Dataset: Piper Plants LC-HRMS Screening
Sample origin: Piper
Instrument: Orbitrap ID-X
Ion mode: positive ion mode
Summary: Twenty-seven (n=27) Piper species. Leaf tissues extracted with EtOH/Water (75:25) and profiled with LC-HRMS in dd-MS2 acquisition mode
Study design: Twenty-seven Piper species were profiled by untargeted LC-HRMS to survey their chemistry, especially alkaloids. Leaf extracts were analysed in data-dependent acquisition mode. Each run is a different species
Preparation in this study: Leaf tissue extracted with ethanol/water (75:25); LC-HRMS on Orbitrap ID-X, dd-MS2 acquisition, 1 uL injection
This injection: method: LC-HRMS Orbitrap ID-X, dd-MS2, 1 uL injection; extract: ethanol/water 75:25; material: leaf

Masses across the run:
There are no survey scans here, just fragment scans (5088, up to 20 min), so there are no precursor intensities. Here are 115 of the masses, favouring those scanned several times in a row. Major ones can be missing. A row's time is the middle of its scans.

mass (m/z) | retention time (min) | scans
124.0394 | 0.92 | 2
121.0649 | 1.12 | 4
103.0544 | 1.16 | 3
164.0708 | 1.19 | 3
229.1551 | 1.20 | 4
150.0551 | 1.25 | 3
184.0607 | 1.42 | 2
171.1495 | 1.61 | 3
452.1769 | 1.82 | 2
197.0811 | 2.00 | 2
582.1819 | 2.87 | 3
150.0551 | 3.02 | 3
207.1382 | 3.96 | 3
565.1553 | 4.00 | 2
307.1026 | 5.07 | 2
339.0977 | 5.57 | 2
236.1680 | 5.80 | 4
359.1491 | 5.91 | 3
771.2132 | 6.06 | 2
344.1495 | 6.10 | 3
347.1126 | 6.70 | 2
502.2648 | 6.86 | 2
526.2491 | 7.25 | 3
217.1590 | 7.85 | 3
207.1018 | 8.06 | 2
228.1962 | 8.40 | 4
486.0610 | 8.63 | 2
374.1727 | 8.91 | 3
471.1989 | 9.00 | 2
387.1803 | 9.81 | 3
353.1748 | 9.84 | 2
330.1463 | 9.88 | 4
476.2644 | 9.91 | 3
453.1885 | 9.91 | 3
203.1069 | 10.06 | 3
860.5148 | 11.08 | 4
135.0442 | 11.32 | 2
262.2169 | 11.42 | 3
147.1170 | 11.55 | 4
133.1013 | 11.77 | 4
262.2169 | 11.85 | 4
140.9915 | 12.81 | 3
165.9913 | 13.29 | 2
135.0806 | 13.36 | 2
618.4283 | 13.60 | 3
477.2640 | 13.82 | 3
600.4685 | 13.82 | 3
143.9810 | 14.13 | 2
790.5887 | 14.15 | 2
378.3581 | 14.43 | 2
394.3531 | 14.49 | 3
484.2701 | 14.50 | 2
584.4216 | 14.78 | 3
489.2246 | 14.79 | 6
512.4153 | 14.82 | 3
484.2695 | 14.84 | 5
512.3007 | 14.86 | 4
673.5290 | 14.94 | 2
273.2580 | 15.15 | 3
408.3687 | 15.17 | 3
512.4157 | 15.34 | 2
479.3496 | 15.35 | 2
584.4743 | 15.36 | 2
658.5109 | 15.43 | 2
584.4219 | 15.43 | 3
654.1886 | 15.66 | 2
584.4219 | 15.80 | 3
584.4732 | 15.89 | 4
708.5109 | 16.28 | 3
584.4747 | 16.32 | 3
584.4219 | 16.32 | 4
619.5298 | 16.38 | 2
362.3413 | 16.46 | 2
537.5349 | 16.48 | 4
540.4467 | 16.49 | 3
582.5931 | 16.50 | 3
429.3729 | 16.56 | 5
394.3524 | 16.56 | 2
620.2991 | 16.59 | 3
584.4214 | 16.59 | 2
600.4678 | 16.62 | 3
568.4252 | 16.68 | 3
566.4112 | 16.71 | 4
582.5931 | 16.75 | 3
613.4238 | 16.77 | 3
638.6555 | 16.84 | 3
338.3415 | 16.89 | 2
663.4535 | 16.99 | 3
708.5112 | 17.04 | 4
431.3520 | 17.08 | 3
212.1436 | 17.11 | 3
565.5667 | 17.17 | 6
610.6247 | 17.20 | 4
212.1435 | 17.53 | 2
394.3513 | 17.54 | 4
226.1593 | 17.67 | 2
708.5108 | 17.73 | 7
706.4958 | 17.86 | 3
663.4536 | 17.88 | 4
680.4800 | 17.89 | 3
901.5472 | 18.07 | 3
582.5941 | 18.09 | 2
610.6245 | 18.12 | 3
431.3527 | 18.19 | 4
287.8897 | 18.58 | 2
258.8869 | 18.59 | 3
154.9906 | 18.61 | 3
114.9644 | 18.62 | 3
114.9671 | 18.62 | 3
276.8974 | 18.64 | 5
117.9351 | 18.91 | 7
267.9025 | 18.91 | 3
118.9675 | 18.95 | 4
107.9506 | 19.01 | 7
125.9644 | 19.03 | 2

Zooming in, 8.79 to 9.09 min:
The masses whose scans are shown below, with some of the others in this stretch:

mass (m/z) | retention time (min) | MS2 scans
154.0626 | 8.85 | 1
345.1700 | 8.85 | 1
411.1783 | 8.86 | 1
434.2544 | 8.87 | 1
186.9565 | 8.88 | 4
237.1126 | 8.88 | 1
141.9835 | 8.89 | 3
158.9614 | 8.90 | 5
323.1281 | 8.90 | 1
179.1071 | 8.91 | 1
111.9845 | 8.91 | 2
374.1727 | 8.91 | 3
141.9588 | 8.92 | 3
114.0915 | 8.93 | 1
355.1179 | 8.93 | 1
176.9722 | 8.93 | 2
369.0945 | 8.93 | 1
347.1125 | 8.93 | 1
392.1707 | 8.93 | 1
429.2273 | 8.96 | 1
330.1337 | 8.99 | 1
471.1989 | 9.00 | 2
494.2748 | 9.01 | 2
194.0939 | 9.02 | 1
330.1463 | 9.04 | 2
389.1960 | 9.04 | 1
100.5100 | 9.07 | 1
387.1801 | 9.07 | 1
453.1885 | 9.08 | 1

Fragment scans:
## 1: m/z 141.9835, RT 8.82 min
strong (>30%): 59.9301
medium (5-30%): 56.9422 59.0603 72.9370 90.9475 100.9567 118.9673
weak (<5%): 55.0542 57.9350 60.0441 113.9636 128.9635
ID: Likely inorganic or metal-containing ion.

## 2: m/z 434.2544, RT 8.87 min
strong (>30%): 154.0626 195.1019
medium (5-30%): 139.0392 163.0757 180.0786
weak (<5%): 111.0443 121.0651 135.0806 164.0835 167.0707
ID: Ion C24H36NO6+, likely [M+NH4]+ of C24H32O6; structure open.
Chance of each structure for C24H32O6 [M+NH4]+:
  C=CCc1cc(OC)c(OC(C)Cc2cc(OC)c(OCC)c(OC)c2)c(OC)c1 (in silico) 12%
  not listed 88%
Peak assignments:
  139.0392 C7H7O3+
  154.0626 C8H10O3+•
  163.0757 C10H11O2+
  180.0786 C10H12O3+•
  195.1019 C11H15O3+

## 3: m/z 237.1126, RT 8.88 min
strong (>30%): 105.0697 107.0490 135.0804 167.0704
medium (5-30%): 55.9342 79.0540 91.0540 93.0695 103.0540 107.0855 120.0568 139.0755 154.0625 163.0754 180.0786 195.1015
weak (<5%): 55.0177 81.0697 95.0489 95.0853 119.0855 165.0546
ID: Ion C13H17O4+, likely [M+H]+ of C13H16O4; structure open.
Peak assignments:
  79.0540 C6H7+ (loss of C7H10O4)
  91.0540 C7H7+ (loss of C6H10O4)
  93.0695 C7H9+ (loss of C6H8O4)
  95.0489 C6H7O+ (loss of C7H10O3)
  95.0853 C7H11+ (loss of C6H6O4)
  103.0540 C8H7+ (loss of C5H10O4)
  105.0697 C8H9+ (loss of C5H8O4)
  107.0490 C7H7O+ (loss of C6H10O3)
  107.0855 C8H11+ (loss of C5H6O4)
  119.0855 C9H11+ (loss of C4H6O4)
  135.0804 C9H11O+ (loss of C4H6O3)
  139.0755 C8H11O2+ (loss of C5H6O2)
  154.0625 C8H10O3+•
  163.0754 C10H11O2+ (loss of C3H6O2)
  167.0704 C9H11O3+ (loss of C4H6O)
  180.0786 C10H12O3+•
  195.1015 C11H15O3+ (loss of C2H2O)

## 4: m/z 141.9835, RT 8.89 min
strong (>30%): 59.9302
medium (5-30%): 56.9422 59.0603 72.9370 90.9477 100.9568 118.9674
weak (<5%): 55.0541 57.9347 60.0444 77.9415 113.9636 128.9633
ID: Likely inorganic or metal-containing ion.

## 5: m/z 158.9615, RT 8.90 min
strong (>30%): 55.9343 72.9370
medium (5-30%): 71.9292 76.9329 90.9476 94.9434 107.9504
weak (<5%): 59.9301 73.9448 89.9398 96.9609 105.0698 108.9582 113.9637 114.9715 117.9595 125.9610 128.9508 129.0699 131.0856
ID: Likely salt cluster ion.

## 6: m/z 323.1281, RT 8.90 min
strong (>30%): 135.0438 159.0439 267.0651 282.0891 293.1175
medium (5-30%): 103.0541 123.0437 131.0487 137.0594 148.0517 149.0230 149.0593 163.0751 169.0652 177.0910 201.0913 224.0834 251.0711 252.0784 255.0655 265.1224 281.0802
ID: Ion formula C20H19O4+; adduct and structure open.
Chance of each structure for C20H20O5 [M+H-H2O]+:
  Burchellin, C=CCC12C=C(OC)C(=O)C=C1OC(c1ccc3c(c1)OCO3)C2C 7%
  C=CCc1cc2c(cc1OC)OC(c1ccc3c(c1)OCO3)C2(C)O (in silico) 5%
  not listed 88%
Peak assignments:
  103.0541 C8H7+
  123.0437 C7H7O2+
  131.0487 C9H7O+ (loss of C11H12O3)
  135.0438 C8H7O2+ (loss of C12H12O2)
  137.0594 C8H9O2+ (loss of C12H10O2)
  149.0230 C8H5O3+ (loss of C12H14O)
  149.0593 C9H9O2+ (loss of C11H10O2)
  159.0439 C10H7O2+ (loss of C10H12O2)
  163.0751 C10H11O2+ (loss of C10H8O2)
  169.0652 C12H9O+ (loss of C8H10O3)
  177.0910 C11H13O2+ (loss of C9H6O2)
  201.0913 C13H13O2+ (loss of C7H6O2)
  224.0834 C15H12O2+•
  252.0784 C16H12O3+•
  255.0655 C15H11O4+ (loss of C5H8)
  265.1224 C18H17O2+ (loss of C2H2O2)
  267.0651 C16H11O4+ (loss of C4H8)
  281.0802 C17H13O4+ (loss of C3H6)
  282.0891 C17H14O4+•
  293.1175 C19H17O3+ (loss of CH2O)

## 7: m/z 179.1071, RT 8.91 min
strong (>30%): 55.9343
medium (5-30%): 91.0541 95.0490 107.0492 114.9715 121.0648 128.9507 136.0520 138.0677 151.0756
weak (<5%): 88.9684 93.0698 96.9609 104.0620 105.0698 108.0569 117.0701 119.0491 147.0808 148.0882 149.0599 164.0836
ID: Ion C11H15O2+, likely [M+H]+ of C11H14O2; structure open. Much of the strong signal is not assigned to this ion.

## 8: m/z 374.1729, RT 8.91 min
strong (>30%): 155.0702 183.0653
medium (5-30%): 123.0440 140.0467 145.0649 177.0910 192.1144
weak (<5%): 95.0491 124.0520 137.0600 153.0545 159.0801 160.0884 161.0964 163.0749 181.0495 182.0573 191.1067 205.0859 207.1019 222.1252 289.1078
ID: Tentative formulas, best first: C17H29NO6P+, score 0.15. Low-mass fragments fit 155.0702 C8H11O3+, 123.0440 C7H7O2+.

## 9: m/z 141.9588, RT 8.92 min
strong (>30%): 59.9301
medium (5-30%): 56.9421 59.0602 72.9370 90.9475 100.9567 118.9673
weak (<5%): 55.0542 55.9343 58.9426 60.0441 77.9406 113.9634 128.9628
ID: Likely inorganic or metal-containing ion.

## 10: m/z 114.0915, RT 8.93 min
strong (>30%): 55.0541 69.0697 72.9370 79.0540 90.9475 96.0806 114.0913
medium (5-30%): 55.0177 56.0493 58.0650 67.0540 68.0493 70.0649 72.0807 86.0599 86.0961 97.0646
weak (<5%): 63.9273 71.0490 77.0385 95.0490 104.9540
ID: Ion C6H12NO+, likely [M+H]+ of C6H11NO; structure open.
Chance of each structure:
  Caprolactam, OC1=NCCCCC1 as [M+H]+ 12%
  Aminocaproic acid, NCCCCCC(=O)O as [M+H-H2O]+ 4%
  Leucine, CC(C)CC(N)C(=O)O as [M+H-H2O]+ 4%
  3-iminohexan-2-one, CCCC(=N)C(C)=O as [M+H]+ 3%
  not listed 77%
Peak assignments:
  55.0177 C3H3O+ (loss of C3H9N)
  55.0541 C4H7+ (loss of C2H5NO)
  56.0493 C3H6N+ (loss of C3H6O)
  58.0650 C3H8N+ (loss of C3H4O)
  67.0540 C5H7+ (loss of CH5NO)
  68.0493 C4H6N+ (loss of C2H6O)
  69.0697 C5H9+ (loss of CH3NO)
  70.0649 C4H8N+ (loss of C2H4O)
  71.0490 C4H7O+ (loss of C2H5N)
  72.0807 C4H10N+ (loss of C2H2O)
  79.0540 C6H7+ (loss of H2O + NH3)
  86.0599 C4H8NO+ (loss of C2H4)
  86.0961 C5H12N+ (loss of CO)
  96.0806 C6H10N+ (loss of H2O)
  97.0646 C6H9O+ (loss of NH3)
  114.0913 precursor

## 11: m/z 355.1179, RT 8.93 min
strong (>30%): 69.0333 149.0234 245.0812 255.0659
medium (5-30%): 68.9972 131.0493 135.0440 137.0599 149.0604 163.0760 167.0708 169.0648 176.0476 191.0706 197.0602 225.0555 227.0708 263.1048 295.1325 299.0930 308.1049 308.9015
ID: Ion C20H19O6+, likely [M+H]+ of C20H18O6; structure open.
Chance of each structure for C20H18O6 [M+H]+:
  Sesamin, c1cc2c(cc1C1OCC3C(c4ccc5c(c4)OCO5)OCC13)OCO2 48%
  CC1C(=O)c2ccc3c(c2C(O)(c2ccc4c(c2)OCO4)C1C)OCO3 9%
  CC1C(c2ccc3c(c2)OCO3)OC2(c3ccc4c(c3)OCO4)OC12C 4%
  not listed 39%
Peak assignments:
  68.9972 C3HO2+
  69.0333 C4H5O+
  131.0493 C9H7O+
  135.0440 C8H7O2+
  137.0599 C8H9O2+
  149.0234 C8H5O3+
  149.0604 C9H9O2+
  163.0760 C10H11O2+ (loss of C10H8O4)
  167.0708 C9H11O3+ (loss of C11H8O3)
  169.0648 C12H9O+ (loss of C8H10O5)
  191.0706 C11H11O3+ (loss of C9H8O3)
  197.0602 C13H9O2+ (loss of C7H10O4)
  227.0708 C14H11O3+ (loss of C6H8O3)
  245.0812 C14H13O4+ (loss of C6H6O2)
  255.0659 C15H11O4+ (loss of C5H8O2)

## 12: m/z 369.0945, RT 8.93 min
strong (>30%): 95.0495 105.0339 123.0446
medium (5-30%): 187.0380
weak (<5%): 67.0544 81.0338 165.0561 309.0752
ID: Ion C18H18NaO7+, likely [M+Na]+ of C18H18O7; structure open. Class: Benzene and substituted derivatives.
Chance of each structure for C18H18O7 [M+Na]+:
  CC(=O)OC1C=CC2OC2(COC(=O)c2ccccc2)C1OC(C)=O 13%
  CC(=O)OC(OC(=O)c1ccccc1)C1=CC=CC(O)C1OC(C)=O 7%
  CC(=O)OCC1C=CC(=O)C(OC(=O)c2ccccc2)C1OC(C)=O 4%
  not listed 76%
Peak assignments:
  67.0544 C5H7+
  95.0495 C6H7O+
  105.0339 C7H5O+
  123.0446 C7H7O2+
  187.0380 C11H7O3+ (loss of C7H11NaO4)

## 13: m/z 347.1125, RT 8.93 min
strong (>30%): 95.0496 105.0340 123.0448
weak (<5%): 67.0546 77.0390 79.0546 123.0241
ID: Comes out with scan 12, and the two masses fit one molecule, C18H18O7, as [M+Na]+ there and [M+H]+ here. The ion is then C18H19O7+.
Chance of each structure:
  CC(=O)OC1C=CC2OC2(COC(=O)c2ccccc2)C1OC(C)=O as [M+H]+ 13%
  CC(=O)OC1C=CC(O)C(O)(COC(=O)c2ccccc2)C1OC(C)=O as [M+H-H2O]+ 3%
  not listed 84%
Peak assignments:
  95.0496 C6H7O+
  105.0340 C7H5O+
  123.0448 C7H7O2+

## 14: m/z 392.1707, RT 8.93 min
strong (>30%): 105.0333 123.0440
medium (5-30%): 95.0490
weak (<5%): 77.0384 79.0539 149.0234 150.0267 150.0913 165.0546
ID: Ion formula C20H26NO7+; adduct and structure open. Class: Benzene and substituted derivatives.
Peak assignments:
  95.0490 C6H7O+
  105.0333 C7H5O+
  123.0440 C7H7O2+
  149.0234 C8H5O3+

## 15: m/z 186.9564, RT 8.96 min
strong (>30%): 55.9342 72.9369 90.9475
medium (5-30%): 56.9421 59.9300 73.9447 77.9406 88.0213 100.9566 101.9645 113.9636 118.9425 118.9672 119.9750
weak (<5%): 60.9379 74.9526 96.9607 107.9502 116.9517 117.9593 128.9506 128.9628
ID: Likely inorganic or metal-containing ion.

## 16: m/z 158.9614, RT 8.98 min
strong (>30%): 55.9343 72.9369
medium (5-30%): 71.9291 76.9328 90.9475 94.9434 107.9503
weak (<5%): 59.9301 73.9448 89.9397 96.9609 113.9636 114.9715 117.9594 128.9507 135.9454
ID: Likely salt cluster ion.

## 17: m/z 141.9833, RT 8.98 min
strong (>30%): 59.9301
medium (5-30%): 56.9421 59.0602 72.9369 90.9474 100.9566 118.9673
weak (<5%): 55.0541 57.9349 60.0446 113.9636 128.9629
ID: Likely inorganic or metal-containing ion.

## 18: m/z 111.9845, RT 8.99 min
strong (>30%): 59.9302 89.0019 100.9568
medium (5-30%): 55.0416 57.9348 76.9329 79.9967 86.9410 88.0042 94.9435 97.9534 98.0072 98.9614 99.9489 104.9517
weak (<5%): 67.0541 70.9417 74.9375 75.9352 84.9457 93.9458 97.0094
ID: Likely inorganic or metal-containing ion.

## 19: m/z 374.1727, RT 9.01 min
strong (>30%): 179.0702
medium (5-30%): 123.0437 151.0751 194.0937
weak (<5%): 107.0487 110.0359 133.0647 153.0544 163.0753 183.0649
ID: Tentative formulas, best first: C17H29NO6P+, score 0.20. Low-mass fragments fit 123.0437 C7H7O2+.

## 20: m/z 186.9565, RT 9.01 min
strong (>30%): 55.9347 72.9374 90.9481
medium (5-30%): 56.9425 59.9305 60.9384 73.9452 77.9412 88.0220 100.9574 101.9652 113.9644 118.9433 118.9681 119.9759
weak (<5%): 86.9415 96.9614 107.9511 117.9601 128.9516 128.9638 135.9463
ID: Likely inorganic or metal-containing ion.

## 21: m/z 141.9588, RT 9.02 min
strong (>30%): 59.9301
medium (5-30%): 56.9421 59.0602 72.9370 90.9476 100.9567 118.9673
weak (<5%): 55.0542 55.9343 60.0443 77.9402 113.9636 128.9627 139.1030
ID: Likely inorganic or metal-containing ion.

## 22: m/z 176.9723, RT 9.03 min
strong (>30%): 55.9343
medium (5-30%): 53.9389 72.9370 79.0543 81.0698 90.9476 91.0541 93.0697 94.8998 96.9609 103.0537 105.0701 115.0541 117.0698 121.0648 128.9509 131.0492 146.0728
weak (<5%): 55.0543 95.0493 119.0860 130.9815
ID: Likely inorganic or metal-containing ion.

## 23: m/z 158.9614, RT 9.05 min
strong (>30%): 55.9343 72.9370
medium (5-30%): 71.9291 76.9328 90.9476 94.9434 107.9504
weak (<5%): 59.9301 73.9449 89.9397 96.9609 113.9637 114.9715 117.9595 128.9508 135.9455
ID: Likely salt cluster ion.

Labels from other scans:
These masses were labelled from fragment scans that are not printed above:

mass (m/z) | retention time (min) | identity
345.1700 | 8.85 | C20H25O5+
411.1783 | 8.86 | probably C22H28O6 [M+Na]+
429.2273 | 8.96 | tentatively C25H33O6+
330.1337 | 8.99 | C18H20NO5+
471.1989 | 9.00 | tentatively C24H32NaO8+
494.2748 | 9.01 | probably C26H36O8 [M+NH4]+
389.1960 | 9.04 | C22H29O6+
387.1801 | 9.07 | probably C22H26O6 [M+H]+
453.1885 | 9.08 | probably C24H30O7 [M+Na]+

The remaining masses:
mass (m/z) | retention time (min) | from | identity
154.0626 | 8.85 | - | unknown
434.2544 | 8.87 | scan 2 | probably C24H32O6 [M+NH4]+
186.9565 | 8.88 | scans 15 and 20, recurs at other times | probably an inorganic or metal-containing ion (perhaps background, or a peak's tail)
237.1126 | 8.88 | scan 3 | probably C13H16O4 [M+H]+
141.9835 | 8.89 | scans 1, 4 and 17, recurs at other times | probably an inorganic or metal-containing ion (perhaps background, or a peak's tail)
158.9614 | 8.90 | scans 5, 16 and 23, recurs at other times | probably a salt cluster ion (perhaps background, or a peak's tail)
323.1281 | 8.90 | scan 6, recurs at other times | C20H19O4+ (perhaps background, or a peak's tail)
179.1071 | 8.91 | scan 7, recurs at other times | probably C11H14O2 [M+H]+ (the spectrum may be mixed) (perhaps background, or a peak's tail)
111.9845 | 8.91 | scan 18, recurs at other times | probably an inorganic or metal-containing ion (perhaps background, or a peak's tail)
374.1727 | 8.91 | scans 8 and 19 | unknown
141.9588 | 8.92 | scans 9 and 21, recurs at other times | probably an inorganic or metal-containing ion (perhaps background, or a peak's tail)
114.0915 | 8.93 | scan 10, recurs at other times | probably C6H11NO [M+H]+ (perhaps background, or a peak's tail)
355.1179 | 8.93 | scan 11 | probably C20H18O6 [M+H]+
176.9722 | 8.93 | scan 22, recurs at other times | probably an inorganic or metal-containing ion (perhaps background, or a peak's tail)
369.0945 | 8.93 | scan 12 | probably C18H18O7 [M+Na]+
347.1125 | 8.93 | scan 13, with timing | probably [M+H]+ of the molecule that gives 369.0945 (C18H18O7)
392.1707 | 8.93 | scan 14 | C20H26NO7+
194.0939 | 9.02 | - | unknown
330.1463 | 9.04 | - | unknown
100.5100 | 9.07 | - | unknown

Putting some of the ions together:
- At 8.93 min, 2 masses probably come from one molecule, C18H18O7: 369.0945 [M+Na]+ and 347.1125 [M+H]+.